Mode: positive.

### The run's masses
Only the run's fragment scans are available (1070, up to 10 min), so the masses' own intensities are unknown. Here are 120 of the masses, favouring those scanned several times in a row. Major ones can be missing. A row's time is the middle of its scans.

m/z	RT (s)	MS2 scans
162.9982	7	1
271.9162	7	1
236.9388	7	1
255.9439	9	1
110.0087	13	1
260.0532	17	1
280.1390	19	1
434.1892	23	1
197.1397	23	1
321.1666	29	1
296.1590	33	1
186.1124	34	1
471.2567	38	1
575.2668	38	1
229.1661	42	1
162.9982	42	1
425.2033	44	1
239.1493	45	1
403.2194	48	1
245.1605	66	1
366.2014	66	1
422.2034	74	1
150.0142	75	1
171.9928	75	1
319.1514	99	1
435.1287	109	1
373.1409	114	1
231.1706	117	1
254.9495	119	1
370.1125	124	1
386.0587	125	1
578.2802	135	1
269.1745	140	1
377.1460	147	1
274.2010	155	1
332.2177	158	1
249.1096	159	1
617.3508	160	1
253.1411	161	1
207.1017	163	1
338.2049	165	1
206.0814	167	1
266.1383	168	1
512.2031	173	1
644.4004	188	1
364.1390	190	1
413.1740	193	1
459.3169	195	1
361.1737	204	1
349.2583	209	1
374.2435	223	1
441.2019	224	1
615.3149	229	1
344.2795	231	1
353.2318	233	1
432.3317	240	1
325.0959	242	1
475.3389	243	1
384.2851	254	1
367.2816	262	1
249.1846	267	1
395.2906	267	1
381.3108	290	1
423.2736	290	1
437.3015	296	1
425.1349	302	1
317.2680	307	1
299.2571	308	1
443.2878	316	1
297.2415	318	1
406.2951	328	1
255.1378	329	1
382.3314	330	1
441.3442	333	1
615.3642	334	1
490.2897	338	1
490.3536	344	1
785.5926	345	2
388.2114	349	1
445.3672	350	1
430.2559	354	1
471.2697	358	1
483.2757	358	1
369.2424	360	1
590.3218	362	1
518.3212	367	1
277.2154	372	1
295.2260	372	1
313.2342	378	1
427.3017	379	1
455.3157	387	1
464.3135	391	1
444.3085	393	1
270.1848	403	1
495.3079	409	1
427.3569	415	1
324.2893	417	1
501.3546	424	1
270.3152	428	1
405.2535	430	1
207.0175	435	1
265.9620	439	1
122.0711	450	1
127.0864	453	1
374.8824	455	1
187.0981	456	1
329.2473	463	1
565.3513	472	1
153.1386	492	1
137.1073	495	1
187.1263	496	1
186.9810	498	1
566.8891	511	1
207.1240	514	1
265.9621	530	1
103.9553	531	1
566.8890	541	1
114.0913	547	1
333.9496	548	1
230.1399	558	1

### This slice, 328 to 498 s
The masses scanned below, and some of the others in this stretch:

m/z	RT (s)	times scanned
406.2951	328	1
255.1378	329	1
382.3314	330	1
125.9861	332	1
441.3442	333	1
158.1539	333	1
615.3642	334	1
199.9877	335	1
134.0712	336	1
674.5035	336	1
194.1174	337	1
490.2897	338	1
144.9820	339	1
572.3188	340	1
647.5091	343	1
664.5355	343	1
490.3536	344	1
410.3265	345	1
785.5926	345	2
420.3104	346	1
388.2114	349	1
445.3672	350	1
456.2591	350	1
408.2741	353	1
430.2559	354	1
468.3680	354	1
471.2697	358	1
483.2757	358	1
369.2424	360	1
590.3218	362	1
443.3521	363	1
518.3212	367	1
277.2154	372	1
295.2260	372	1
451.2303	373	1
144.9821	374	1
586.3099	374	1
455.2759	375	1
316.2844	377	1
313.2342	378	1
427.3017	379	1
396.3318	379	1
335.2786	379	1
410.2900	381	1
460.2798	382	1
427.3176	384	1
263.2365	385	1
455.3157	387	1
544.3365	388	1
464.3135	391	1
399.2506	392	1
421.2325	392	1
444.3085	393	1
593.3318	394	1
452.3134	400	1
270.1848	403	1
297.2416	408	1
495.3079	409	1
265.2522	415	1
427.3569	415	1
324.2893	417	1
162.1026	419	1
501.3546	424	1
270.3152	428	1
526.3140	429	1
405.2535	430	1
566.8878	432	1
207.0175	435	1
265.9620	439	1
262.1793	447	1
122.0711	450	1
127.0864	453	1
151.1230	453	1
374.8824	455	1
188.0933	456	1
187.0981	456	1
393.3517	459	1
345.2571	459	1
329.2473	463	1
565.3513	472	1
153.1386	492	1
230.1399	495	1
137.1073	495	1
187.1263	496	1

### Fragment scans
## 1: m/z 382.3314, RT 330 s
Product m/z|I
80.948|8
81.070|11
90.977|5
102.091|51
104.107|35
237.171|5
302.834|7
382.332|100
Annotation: Ion formula C23H44NO3+; adduct and structure open.
Peak assignments:
m/z 382.332 C23H44NO3+ precursor
m/z 104.107 C5H14NO+
m/z 102.091 C5H12NO+
m/z 81.070 C6H9+

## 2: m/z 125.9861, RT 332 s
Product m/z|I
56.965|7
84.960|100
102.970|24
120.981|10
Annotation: Likely calcium adduct ion: CaC3H4NO2+.

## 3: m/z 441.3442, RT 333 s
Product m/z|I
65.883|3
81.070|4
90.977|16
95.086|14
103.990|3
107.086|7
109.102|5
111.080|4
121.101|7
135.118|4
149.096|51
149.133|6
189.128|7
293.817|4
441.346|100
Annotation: Ion formula C26H46N2NaO2+; adduct and structure open. This ion alone may not settle the call.
Peak assignments:
m/z 441.346 C26H46N2NaO2+ precursor
m/z 189.128 C13H17O+
m/z 149.133 C11H17+
m/z 149.096 C10H13O+
m/z 135.118 C10H15+
m/z 121.101 C9H13+
m/z 111.080 C7H11O+
m/z 109.102 C8H13+
m/z 107.086 C8H11+
m/z 95.086 C7H11+
m/z 81.070 C6H9+

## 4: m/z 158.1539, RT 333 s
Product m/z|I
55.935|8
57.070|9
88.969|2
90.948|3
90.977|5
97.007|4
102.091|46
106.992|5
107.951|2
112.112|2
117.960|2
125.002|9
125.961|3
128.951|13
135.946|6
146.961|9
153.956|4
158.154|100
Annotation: Likely formula C9H19NO ([M+H]+, ion C9H20NO+).
Chance of each structure for C9H19NO [M+H]+:
6% 3-methyl-N-(2-methylpropyl)butanamide, CC(C)CNC(=O)CC(C)C
6% N-(2-methylpropyl)pentanamide, CCCCC(=O)NCC(C)C
5% N,N-dibutylformamide, CCCCN(C=O)CCCC
83% not listed
Peak assignments:
m/z 158.154 C9H20NO+ precursor
m/z 112.112 C7H14N+ loss of C2H6O
m/z 102.091 C5H12NO+ loss of C4H8
m/z 57.070 C4H9+

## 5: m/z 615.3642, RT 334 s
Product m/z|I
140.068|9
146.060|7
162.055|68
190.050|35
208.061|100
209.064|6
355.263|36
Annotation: Tentative composition C34H51N2O8+. Likely class: Steroids and steroid derivatives.
Peak assignments:
m/z 355.263 C24H35O2+
m/z 208.061 C10H10NO4+
m/z 190.050 C10H8NO3+
m/z 162.055 C9H8NO2+
m/z 146.060 C9H8NO+

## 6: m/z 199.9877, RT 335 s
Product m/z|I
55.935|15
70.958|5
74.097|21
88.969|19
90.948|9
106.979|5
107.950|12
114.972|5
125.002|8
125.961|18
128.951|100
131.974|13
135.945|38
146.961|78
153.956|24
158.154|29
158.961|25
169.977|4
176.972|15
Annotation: Reads as inorganic or metal-containing ion.

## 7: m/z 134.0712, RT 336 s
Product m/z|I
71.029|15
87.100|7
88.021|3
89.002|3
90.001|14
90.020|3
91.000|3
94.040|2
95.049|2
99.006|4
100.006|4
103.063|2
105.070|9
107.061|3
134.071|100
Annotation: Ion formula C7H8N3+; adduct and structure open. This scan alone may not settle the call.

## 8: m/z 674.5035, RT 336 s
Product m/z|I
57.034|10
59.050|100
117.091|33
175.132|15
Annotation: Likely PPG (11), CC(O)COC(C)COC(C)COC(C)COC(C)COC(C)COC(C)COC(C)COC(C)COC(C)COC(C)CO (C33H68O12, [M+NH4]+). Likely class: Organooxygen compounds.
Chance of each structure for C33H68O12 [M+NH4]+:
82% PPG (11), CC(O)COC(C)COC(C)COC(C)COC(C)COC(C)COC(C)COC(C)COC(C)COC(C)COC(C)CO
18% not listed
Peak assignments:
m/z 175.132 C9H19O3+
m/z 117.091 C6H13O2+
m/z 59.050 C3H7O+
m/z 57.034 C3H5O+

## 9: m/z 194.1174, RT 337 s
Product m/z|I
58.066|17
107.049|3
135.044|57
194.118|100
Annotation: [M]+ of C11H16NO2; best candidate, uncertain: (4-carboxyphenyl)methyl-trimethylazanium, C[N+](C)(C)Cc1ccc(C(=O)O)cc1.
Chance of each structure for C11H16NO2 [M]+:
58% (4-carboxyphenyl)methyl-trimethylazanium, C[N+](C)(C)Cc1ccc(C(=O)O)cc1
6% (3-carboxyphenyl)methyl-trimethylazanium, C[N+](C)(C)Cc1cccc(C(=O)O)c1
36% not listed
Peak assignments:
m/z 194.118 C11H16NO2+ precursor
m/z 135.044 C8H7O2+ loss of C3H9N
m/z 107.049 C7H7O+ loss of C4H9NO
m/z 58.066 C3H8N+

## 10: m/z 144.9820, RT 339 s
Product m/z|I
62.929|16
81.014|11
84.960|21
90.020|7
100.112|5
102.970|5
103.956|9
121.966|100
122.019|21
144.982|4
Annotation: Reads as inorganic or metal-containing ion.

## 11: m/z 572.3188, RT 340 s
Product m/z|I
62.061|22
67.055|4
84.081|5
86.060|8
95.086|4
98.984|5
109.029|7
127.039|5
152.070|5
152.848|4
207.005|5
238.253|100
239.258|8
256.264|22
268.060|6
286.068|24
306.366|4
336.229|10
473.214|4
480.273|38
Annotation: By mass alone: 109.029 C6H5O2+, 86.060 C4H8NO+, 84.081 C5H10N+, 62.061 C2H8NO+. Candidate ion formulas, none certain: C25H51NO11P+ 0.32. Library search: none.

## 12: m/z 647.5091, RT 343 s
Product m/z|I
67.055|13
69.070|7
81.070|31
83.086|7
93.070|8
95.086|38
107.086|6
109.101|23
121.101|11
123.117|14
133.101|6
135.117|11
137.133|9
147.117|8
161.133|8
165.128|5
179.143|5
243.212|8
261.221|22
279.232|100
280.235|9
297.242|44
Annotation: Ion formula C36H71O9+; adduct and structure open. This ion alone may not settle the call.
Peak assignments:
m/z 297.242 C18H33O3+
m/z 279.232 C18H31O2+
m/z 261.221 C18H29O+
m/z 243.212 C18H27+
m/z 179.143 C12H19O+
m/z 165.128 C11H17O+
m/z 161.133 C12H17+
m/z 147.117 C11H15+
m/z 137.133 C10H17+
m/z 135.117 C10H15+
m/z 133.101 C10H13+
m/z 123.117 C9H15+
m/z 121.101 C9H13+
m/z 109.101 C8H13+
m/z 107.086 C8H11+
m/z 95.086 C7H11+
m/z 93.070 C7H9+
m/z 83.086 C6H11+
m/z 81.070 C6H9+
m/z 69.070 C5H9+
m/z 67.055 C5H7+

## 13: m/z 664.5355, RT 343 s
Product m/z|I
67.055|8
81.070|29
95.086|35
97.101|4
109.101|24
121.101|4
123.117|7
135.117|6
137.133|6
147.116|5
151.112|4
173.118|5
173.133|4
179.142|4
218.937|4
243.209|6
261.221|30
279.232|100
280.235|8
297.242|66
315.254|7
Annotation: Likely formula C36H70O9 ([M+NH4]+, ion C36H74NO9+). Likely class: Fatty Acyls.
Peak assignments:
m/z 315.254 C18H35O4+
m/z 297.242 C18H33O3+
m/z 279.232 C18H31O2+
m/z 261.221 C18H29O+
m/z 179.142 C12H19O+
m/z 173.133 C13H17+
m/z 173.118 C9H17O3+
m/z 151.112 C10H15O+
m/z 147.116 C11H15+
m/z 137.133 C10H17+
m/z 135.117 C10H15+
m/z 123.117 C9H15+
m/z 121.101 C9H13+
m/z 109.101 C8H13+
m/z 97.101 C7H13+
m/z 95.086 C7H11+
m/z 81.070 C6H9+
m/z 67.055 C5H7+

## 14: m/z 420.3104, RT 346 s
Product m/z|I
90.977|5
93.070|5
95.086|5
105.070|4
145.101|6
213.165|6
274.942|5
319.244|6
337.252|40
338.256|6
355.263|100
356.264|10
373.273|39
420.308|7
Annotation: Ion formula C25H42NO4+; adduct and structure open. Likely class: Steroids and steroid derivatives.
Peak assignments:
m/z 420.308 C25H42NO4+ precursor
m/z 373.273 C24H37O3+ loss of CH5NO
m/z 355.263 C24H35O2+
m/z 337.252 C24H33O+
m/z 319.244 C24H31+
m/z 213.165 C16H21+
m/z 145.101 C11H13+
m/z 105.070 C8H9+
m/z 95.086 C7H11+
m/z 93.070 C7H9+

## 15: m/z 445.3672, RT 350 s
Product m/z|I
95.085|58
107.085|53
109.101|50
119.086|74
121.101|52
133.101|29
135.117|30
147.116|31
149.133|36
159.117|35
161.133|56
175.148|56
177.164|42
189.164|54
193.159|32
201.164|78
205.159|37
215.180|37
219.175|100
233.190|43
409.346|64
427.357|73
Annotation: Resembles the [M+H-H2O]+ spectrum of Panaxadiol (CC1(C)CCCC(C)(C2CCC3(C)C2C(O)CC2C4(C)CCC(O)C(C)(C)C4CCC23C)O1, m/z 443.3884); the precursor differs by +O -CH2. 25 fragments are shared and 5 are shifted. That gives C29H49O3+. The formula is firmer than the structure.
Peak assignments:
m/z 427.357 C29H47O2+ loss of H2O
m/z 409.346 C29H45O+ loss of 2 H2O
m/z 219.175 C15H23O+
m/z 215.180 C16H23+
m/z 205.159 C14H21O+
m/z 201.164 C15H21+
m/z 193.159 C13H21O+
m/z 189.164 C14H21+
m/z 177.164 C13H21+
m/z 175.148 C13H19+
m/z 161.133 C12H17+
m/z 159.117 C12H15+
m/z 149.133 C11H17+
m/z 147.116 C11H15+
m/z 135.117 C10H15+
m/z 133.101 C10H13+
m/z 121.101 C9H13+
m/z 119.086 C9H11+
m/z 109.101 C8H13+
m/z 107.085 C8H11+
m/z 95.085 C7H11+

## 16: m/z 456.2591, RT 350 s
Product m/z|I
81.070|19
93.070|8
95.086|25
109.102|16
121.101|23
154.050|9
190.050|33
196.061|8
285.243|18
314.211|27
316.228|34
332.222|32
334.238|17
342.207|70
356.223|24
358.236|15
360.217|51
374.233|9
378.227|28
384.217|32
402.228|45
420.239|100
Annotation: Likely formula C23H37NO8 ([M+H]+, ion C23H38NO8+).
Peak assignments:
m/z 420.239 C23H34NO6+ loss of 2 H2O
m/z 402.228 C23H32NO5+ loss of 3 H2O
m/z 384.217 C23H30NO4+
m/z 378.227 C21H32NO5+ loss of C2H6O3
m/z 374.233 C22H32NO4+
m/z 360.217 C21H30NO4+
m/z 358.236 C22H32NO3+
m/z 356.223 C22H30NO3+
m/z 342.207 C21H28NO3+
m/z 334.238 C20H32NO3+
m/z 332.222 C20H30NO3+
m/z 316.228 C20H30NO2+
m/z 314.211 C20H28NO2+
m/z 285.243 C17H33O3+
m/z 196.061 C9H10NO4+
m/z 190.050 C10H8NO3+
m/z 154.050 C7H8NO3+
m/z 121.101 C9H13+
m/z 109.102 C8H13+
m/z 95.086 C7H11+
m/z 93.070 C7H9+
m/z 81.070 C6H9+

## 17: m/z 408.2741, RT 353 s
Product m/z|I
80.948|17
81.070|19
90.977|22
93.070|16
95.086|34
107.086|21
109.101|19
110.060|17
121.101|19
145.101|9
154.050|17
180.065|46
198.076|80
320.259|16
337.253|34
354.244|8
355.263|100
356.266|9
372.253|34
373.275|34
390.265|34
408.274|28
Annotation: Tentative composition C23H38NO5+.
Peak assignments:
m/z 408.274 C23H38NO5+ precursor
m/z 390.265 C23H36NO4+ loss of H2O
m/z 372.253 C23H34NO3+ loss of 2 H2O
m/z 354.244 C23H32NO2+ loss of 3 H2O
m/z 320.259 C20H34NO2+ loss of C3H4O3
m/z 198.076 C9H12NO4+
m/z 180.065 C9H10NO3+
m/z 154.050 C7H8NO3+
m/z 145.101 C11H13+
m/z 121.101 C9H13+
m/z 110.060 C6H8NO+
m/z 109.101 C8H13+
m/z 107.086 C8H11+
m/z 95.086 C7H11+
m/z 93.070 C7H9+
m/z 81.070 C6H9+

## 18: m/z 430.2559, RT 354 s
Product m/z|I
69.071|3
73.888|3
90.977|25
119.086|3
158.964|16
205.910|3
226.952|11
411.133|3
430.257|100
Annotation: Tentative composition C23H37NNaO5+. This ion alone may not settle the call.

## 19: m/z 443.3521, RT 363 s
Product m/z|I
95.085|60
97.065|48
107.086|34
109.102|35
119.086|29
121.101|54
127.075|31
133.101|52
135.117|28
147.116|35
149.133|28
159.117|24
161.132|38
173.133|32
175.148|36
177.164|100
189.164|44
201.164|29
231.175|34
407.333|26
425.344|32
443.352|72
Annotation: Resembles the [M+H]+ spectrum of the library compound (C=C(C)C1CCC2(C(=O)O)CCC3(C)C(CCC4C5(C)CCC(=O)C(C)(C)C5C(O)CC43C)C12, m/z 471.3469); the precursor differs by -CO. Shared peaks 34, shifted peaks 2. That gives C29H46O3 ([M+H]+). Treat the relationship as a lead only.
Peak assignments:
m/z 443.352 C29H47O3+ precursor
m/z 425.344 C29H45O2+ loss of H2O
m/z 407.333 C29H43O+ loss of 2 H2O
m/z 231.175 C16H23O+
m/z 201.164 C15H21+
m/z 189.164 C14H21+
m/z 177.164 C13H21+
m/z 175.148 C13H19+
m/z 173.133 C13H17+
m/z 161.132 C12H17+
m/z 159.117 C12H15+
m/z 149.133 C11H17+
m/z 147.116 C11H15+
m/z 135.117 C10H15+
m/z 133.101 C10H13+
m/z 121.101 C9H13+
m/z 119.086 C9H11+
m/z 109.102 C8H13+
m/z 107.086 C8H11+
m/z 95.085 C7H11+

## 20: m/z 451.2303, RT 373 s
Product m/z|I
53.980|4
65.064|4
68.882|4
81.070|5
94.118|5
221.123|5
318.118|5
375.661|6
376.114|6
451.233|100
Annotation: Ion formula C22H36NaO8+; adduct and structure open. This ion alone may not settle the call.

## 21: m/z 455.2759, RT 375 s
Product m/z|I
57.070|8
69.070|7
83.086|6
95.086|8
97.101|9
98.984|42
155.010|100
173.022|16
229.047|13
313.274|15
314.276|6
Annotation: Likely formula C21H43O8P ([M+H]+, ion C21H44O8P+). Likely class: Glycerophospholipids.
Peak assignments:
m/z 313.274 C19H37O3+
m/z 229.047 C6H14O7P+
m/z 173.022 C3H10O6P+
m/z 155.010 C3H8O5P+
m/z 98.984 H4O4P+
m/z 97.101 C7H13+
m/z 95.086 C7H11+
m/z 83.086 C6H11+
m/z 69.070 C5H9+
m/z 57.070 C4H9+

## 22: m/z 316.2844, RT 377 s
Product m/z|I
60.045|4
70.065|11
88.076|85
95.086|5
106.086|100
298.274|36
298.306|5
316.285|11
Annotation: Likely formula C18H37NO3 ([M+H]+, ion C18H38NO3+). Likely class: Fatty Acyls.
Chance of each structure for C18H37NO3 [M+H]+:
19% CCCCCCCCCCCCCC(=O)NC(CO)C(C)O (in silico)
81% not listed
Peak assignments:
m/z 316.285 C18H38NO3+ precursor
m/z 298.274 C18H36NO2+ loss of H2O
m/z 106.086 C4H12NO2+
m/z 95.086 C7H11+
m/z 88.076 C4H10NO+
m/z 70.065 C4H8N+
m/z 60.045 C2H6NO+

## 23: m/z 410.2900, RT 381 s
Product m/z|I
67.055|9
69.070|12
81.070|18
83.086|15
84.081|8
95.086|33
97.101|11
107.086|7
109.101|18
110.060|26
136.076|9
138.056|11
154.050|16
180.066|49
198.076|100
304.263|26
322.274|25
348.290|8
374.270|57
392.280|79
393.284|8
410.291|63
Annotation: Ion formula C23H40NO5+; adduct and structure open.
Peak assignments:
m/z 410.291 C23H40NO5+ precursor
m/z 392.280 C23H38NO4+ loss of H2O
m/z 374.270 C23H36NO3+ loss of 2 H2O
m/z 348.290 C22H38NO2+ loss of CH2O3
m/z 322.274 C20H36NO2+ loss of C3H4O3
m/z 304.263 C20H34NO+
m/z 198.076 C9H12NO4+
m/z 180.066 C9H10NO3+
m/z 154.050 C7H8NO3+
m/z 138.056 C7H8NO2+
m/z 136.076 C8H10NO+
m/z 110.060 C6H8NO+
m/z 109.101 C8H13+
m/z 107.086 C8H11+
m/z 97.101 C7H13+
m/z 95.086 C7H11+
m/z 84.081 C5H10N+
m/z 83.086 C6H11+
m/z 81.070 C6H9+
m/z 69.070 C5H9+
m/z 67.055 C5H7+

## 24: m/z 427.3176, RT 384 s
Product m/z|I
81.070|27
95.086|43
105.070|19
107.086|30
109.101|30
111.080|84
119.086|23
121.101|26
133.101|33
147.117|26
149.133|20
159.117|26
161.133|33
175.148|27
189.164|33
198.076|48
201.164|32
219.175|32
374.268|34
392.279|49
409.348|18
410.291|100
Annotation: Neutral losses: NH3 to 410.291. Candidate ion formulas, none certain: C23H43N2O5+ 0.89. If C23H43N2O5+: fragments: 410.291 C23H40NO5+, 392.279 C23H38NO4+, 374.268 C23H36NO3+, 219.175 C15H23O+, 201.164 C15H21+, 198.076 C9H12NO4+, 189.164 C14H21+, 175.148 C13H19+, 161.133 C12H17+, 159.117 C12H15+, 149.133 C11H17+, 147.117 C11H15+, 133.101 C10H13+, 121.101 C9H13+, 119.086 C9H11+, 111.080 C7H11O+, 109.101 C8H13+, 107.086 C8H11+, 105.070 C8H9+, 95.086 C7H11+, 81.070 C6H9+. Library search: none.

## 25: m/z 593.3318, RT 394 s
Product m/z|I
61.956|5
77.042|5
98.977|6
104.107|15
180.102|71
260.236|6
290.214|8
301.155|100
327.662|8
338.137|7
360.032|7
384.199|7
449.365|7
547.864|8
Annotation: Likely formula C33H44N4O6 ([M+H]+, ion C33H45N4O6+). Likely class: Tetrapyrroles and derivatives. This scan alone may not settle the call.
Peak assignments:
m/z 301.155 C17H21N2O3+
m/z 180.102 C10H14NO2+
m/z 104.107 C5H14NO+

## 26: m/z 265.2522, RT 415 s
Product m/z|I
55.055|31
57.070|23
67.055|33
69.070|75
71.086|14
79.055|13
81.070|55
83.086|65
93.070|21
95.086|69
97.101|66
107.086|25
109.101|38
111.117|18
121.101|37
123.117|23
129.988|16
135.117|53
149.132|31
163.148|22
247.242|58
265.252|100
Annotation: Lipid FA 18:1 (C18H34O2, [M+H-H2O]+), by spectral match. Class: fatty acid.
Peak assignments:
m/z 265.252 C18H33O+ precursor
m/z 247.242 C18H31+ loss of H2O
m/z 163.148 C12H19+
m/z 149.132 C11H17+
m/z 135.117 C10H15+
m/z 123.117 C9H15+
m/z 121.101 C9H13+
m/z 111.117 C8H15+
m/z 109.101 C8H13+
m/z 107.086 C8H11+
m/z 97.101 C7H13+
m/z 95.086 C7H11+
m/z 93.070 C7H9+
m/z 83.086 C6H11+
m/z 81.070 C6H9+
m/z 79.055 C6H7+
m/z 71.086 C5H11+
m/z 69.070 C5H9+
m/z 67.055 C5H7+
m/z 57.070 C4H9+
m/z 55.055 C4H7+

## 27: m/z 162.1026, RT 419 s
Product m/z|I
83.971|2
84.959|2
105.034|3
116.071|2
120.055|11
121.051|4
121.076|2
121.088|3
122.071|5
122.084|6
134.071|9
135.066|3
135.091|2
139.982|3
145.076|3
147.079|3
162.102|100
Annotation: Likely formula C9H11N3 ([M+H]+, ion C9H12N3+).
Peak assignments:
m/z 162.102 C9H12N3+ precursor
m/z 147.079 C8H9N3+•
m/z 145.076 C9H9N2+ loss of NH3
m/z 135.091 C8H11N2+ loss of HCN
m/z 134.071 C7H8N3+ loss of C2H4
m/z 122.084 C7H10N2+•
m/z 122.071 C6H8N3+ loss of C3H4
m/z 121.088 C8H11N+•
m/z 121.076 C7H9N2+ loss of C2H3N
m/z 120.055 C6H6N3+ loss of C3H6

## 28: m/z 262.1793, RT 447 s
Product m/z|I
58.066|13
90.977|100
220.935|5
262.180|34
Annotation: Reads as inorganic or metal-containing ion.

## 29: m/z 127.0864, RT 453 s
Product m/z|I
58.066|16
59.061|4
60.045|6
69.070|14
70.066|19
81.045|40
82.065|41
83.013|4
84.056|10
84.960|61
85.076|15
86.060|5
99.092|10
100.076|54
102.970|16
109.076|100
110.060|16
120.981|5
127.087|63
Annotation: Likely formula C6H10N2O ([M+H]+, ion C6H11N2O+).
Peak assignments:
m/z 127.087 C6H11N2O+ precursor
m/z 110.060 C6H8NO+ loss of NH3
m/z 109.076 C6H9N2+ loss of H2O
m/z 100.076 C5H10NO+ loss of HCN
m/z 99.092 C5H11N2+ loss of CO
m/z 86.060 C4H8NO+ loss of C2H3N
m/z 85.076 C4H9N2+ loss of C2H2O
m/z 82.065 C5H8N+ loss of CH3NO
m/z 81.045 C4H5N2+ loss of C2H6O
m/z 70.066 C4H8N+ loss of C2H3NO
m/z 69.070 C5H9+ loss of CH2N2O
m/z 60.045 C2H6NO+ loss of C4H5N
m/z 59.061 C2H7N2+ loss of C4H4O
m/z 58.066 C3H8N+ loss of C3H3NO

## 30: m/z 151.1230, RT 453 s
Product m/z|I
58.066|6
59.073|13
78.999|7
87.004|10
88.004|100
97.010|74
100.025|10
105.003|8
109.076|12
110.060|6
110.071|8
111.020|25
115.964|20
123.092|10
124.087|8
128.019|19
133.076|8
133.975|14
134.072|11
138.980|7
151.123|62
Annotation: Tentative composition C9H15N2+. The call may need more than this one scan. Some main peaks are unassigned, so the spectrum may be mixed.

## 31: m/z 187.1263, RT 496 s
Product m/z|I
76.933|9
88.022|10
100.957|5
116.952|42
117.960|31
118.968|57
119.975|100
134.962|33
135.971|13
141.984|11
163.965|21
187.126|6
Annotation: Reads as inorganic or metal-containing ion.

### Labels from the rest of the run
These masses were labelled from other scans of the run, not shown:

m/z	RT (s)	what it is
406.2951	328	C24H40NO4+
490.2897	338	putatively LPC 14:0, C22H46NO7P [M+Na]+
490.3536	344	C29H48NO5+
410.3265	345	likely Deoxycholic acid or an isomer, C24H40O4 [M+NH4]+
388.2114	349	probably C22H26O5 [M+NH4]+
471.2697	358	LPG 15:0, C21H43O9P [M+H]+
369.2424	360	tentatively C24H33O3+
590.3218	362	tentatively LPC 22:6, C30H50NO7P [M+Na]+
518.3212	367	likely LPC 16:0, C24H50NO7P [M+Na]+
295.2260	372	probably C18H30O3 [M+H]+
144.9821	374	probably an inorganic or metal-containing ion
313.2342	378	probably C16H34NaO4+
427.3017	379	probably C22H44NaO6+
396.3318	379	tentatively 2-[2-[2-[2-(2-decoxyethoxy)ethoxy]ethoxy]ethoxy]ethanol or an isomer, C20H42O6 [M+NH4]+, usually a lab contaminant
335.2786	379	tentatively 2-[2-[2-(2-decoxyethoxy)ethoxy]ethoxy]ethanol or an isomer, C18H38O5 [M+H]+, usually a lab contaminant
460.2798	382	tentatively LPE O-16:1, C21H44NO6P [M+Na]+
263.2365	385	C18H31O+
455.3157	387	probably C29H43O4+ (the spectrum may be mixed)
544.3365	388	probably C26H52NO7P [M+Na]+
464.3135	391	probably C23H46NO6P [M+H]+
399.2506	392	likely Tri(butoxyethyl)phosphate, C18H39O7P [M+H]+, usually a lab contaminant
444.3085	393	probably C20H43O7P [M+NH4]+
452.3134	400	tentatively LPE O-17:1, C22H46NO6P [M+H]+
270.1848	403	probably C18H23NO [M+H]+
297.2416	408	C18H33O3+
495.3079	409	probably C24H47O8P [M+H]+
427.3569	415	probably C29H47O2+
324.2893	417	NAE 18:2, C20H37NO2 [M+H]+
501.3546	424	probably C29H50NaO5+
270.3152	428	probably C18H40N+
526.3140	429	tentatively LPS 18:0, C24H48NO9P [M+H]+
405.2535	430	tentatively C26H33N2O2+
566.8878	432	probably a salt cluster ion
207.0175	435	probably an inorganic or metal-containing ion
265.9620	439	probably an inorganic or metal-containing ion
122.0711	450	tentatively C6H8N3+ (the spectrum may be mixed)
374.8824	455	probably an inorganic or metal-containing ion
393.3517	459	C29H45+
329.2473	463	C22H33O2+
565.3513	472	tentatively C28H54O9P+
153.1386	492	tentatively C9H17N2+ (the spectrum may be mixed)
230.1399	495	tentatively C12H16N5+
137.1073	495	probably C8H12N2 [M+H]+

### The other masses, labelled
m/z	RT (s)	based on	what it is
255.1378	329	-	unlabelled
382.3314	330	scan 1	C23H44NO3+
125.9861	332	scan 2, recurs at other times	probably a calcium adduct ion (perhaps background, or a peak's tail)
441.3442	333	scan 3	probably C26H46N2NaO2+
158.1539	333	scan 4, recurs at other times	probably C9H19NO [M+H]+ (perhaps background, or a peak's tail)
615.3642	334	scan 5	tentatively C34H51N2O8+
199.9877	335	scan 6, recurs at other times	probably an inorganic or metal-containing ion (perhaps background, or a peak's tail)
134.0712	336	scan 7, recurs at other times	probably C7H8N3+ (perhaps background, or a peak's tail)
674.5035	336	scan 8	likely PPG (11), C33H68O12 [M+NH4]+, usually a lab contaminant
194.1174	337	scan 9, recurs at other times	tentatively (4-carboxyphenyl)methyl-trimethylazanium, C11H16NO2 [M]+, usually a lab contaminant (perhaps background, or a peak's tail)
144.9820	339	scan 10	probably an inorganic or metal-containing ion
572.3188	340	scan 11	unlabelled
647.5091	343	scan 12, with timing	probably [M+H]+ of the molecule that gives 664.5355 (C36H70O9)
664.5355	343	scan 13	probably C36H70O9 [M+NH4]+
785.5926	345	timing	probably [2M+H]+ of the molecule that gives 410.3265 (likely Deoxycholic acid or an isomer)
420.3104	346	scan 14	C25H42NO4+
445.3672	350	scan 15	C29H49O3+
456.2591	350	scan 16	probably C23H37NO8 [M+H]+
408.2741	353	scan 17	tentatively C23H38NO5+
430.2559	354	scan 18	tentatively C23H37NNaO5+
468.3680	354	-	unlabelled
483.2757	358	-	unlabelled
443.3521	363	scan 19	probably C29H46O3 [M+H]+
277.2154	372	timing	probably [M+H-H2O]+ of the molecule that gives 295.2260 (C18H30O3)
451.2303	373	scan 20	probably C22H36NaO8+
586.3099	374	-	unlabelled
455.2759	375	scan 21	probably C21H43O8P [M+H]+
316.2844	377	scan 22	probably C18H37NO3 [M+H]+
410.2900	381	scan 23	C23H40NO5+
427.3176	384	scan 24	unlabelled
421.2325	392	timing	probably [M+Na]+ of the molecule that gives 399.2506 (likely Tri(butoxyethyl)phosphate), usually a lab contaminant
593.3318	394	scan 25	probably C33H44N4O6 [M+H]+
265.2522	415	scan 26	putatively FA 18:1, C18H34O2 [M+H-H2O]+
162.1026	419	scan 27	probably C9H11N3 [M+H]+
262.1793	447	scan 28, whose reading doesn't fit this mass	unlabelled
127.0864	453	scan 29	probably C6H10N2O [M+H]+
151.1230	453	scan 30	tentatively C9H15N2+ (the spectrum may be mixed)
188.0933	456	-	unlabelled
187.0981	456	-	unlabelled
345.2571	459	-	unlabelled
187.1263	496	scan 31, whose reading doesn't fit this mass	unlabelled

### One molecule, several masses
- At 343 s, 2 masses probably come from one molecule, C36H70O9: 664.5355 [M+NH4]+ and 647.5091 [M+H]+.
- At 345 s, 2 masses probably come from one molecule, likely Deoxycholic acid or an isomer (C24H40O4): 410.3265 [M+NH4]+ and 785.5926 [2M+H]+.
- At 372 s, 2 masses probably come from one molecule, C18H30O3: 295.2260 [M+H]+ and 277.2154 [M+H-H2O]+.
- At 392 s, 2 masses probably come from one molecule, likely Tri(butoxyethyl)phosphate (C18H39O7P), usually a lab contaminant: 399.2506 [M+H]+ and 421.2325 [M+Na]+.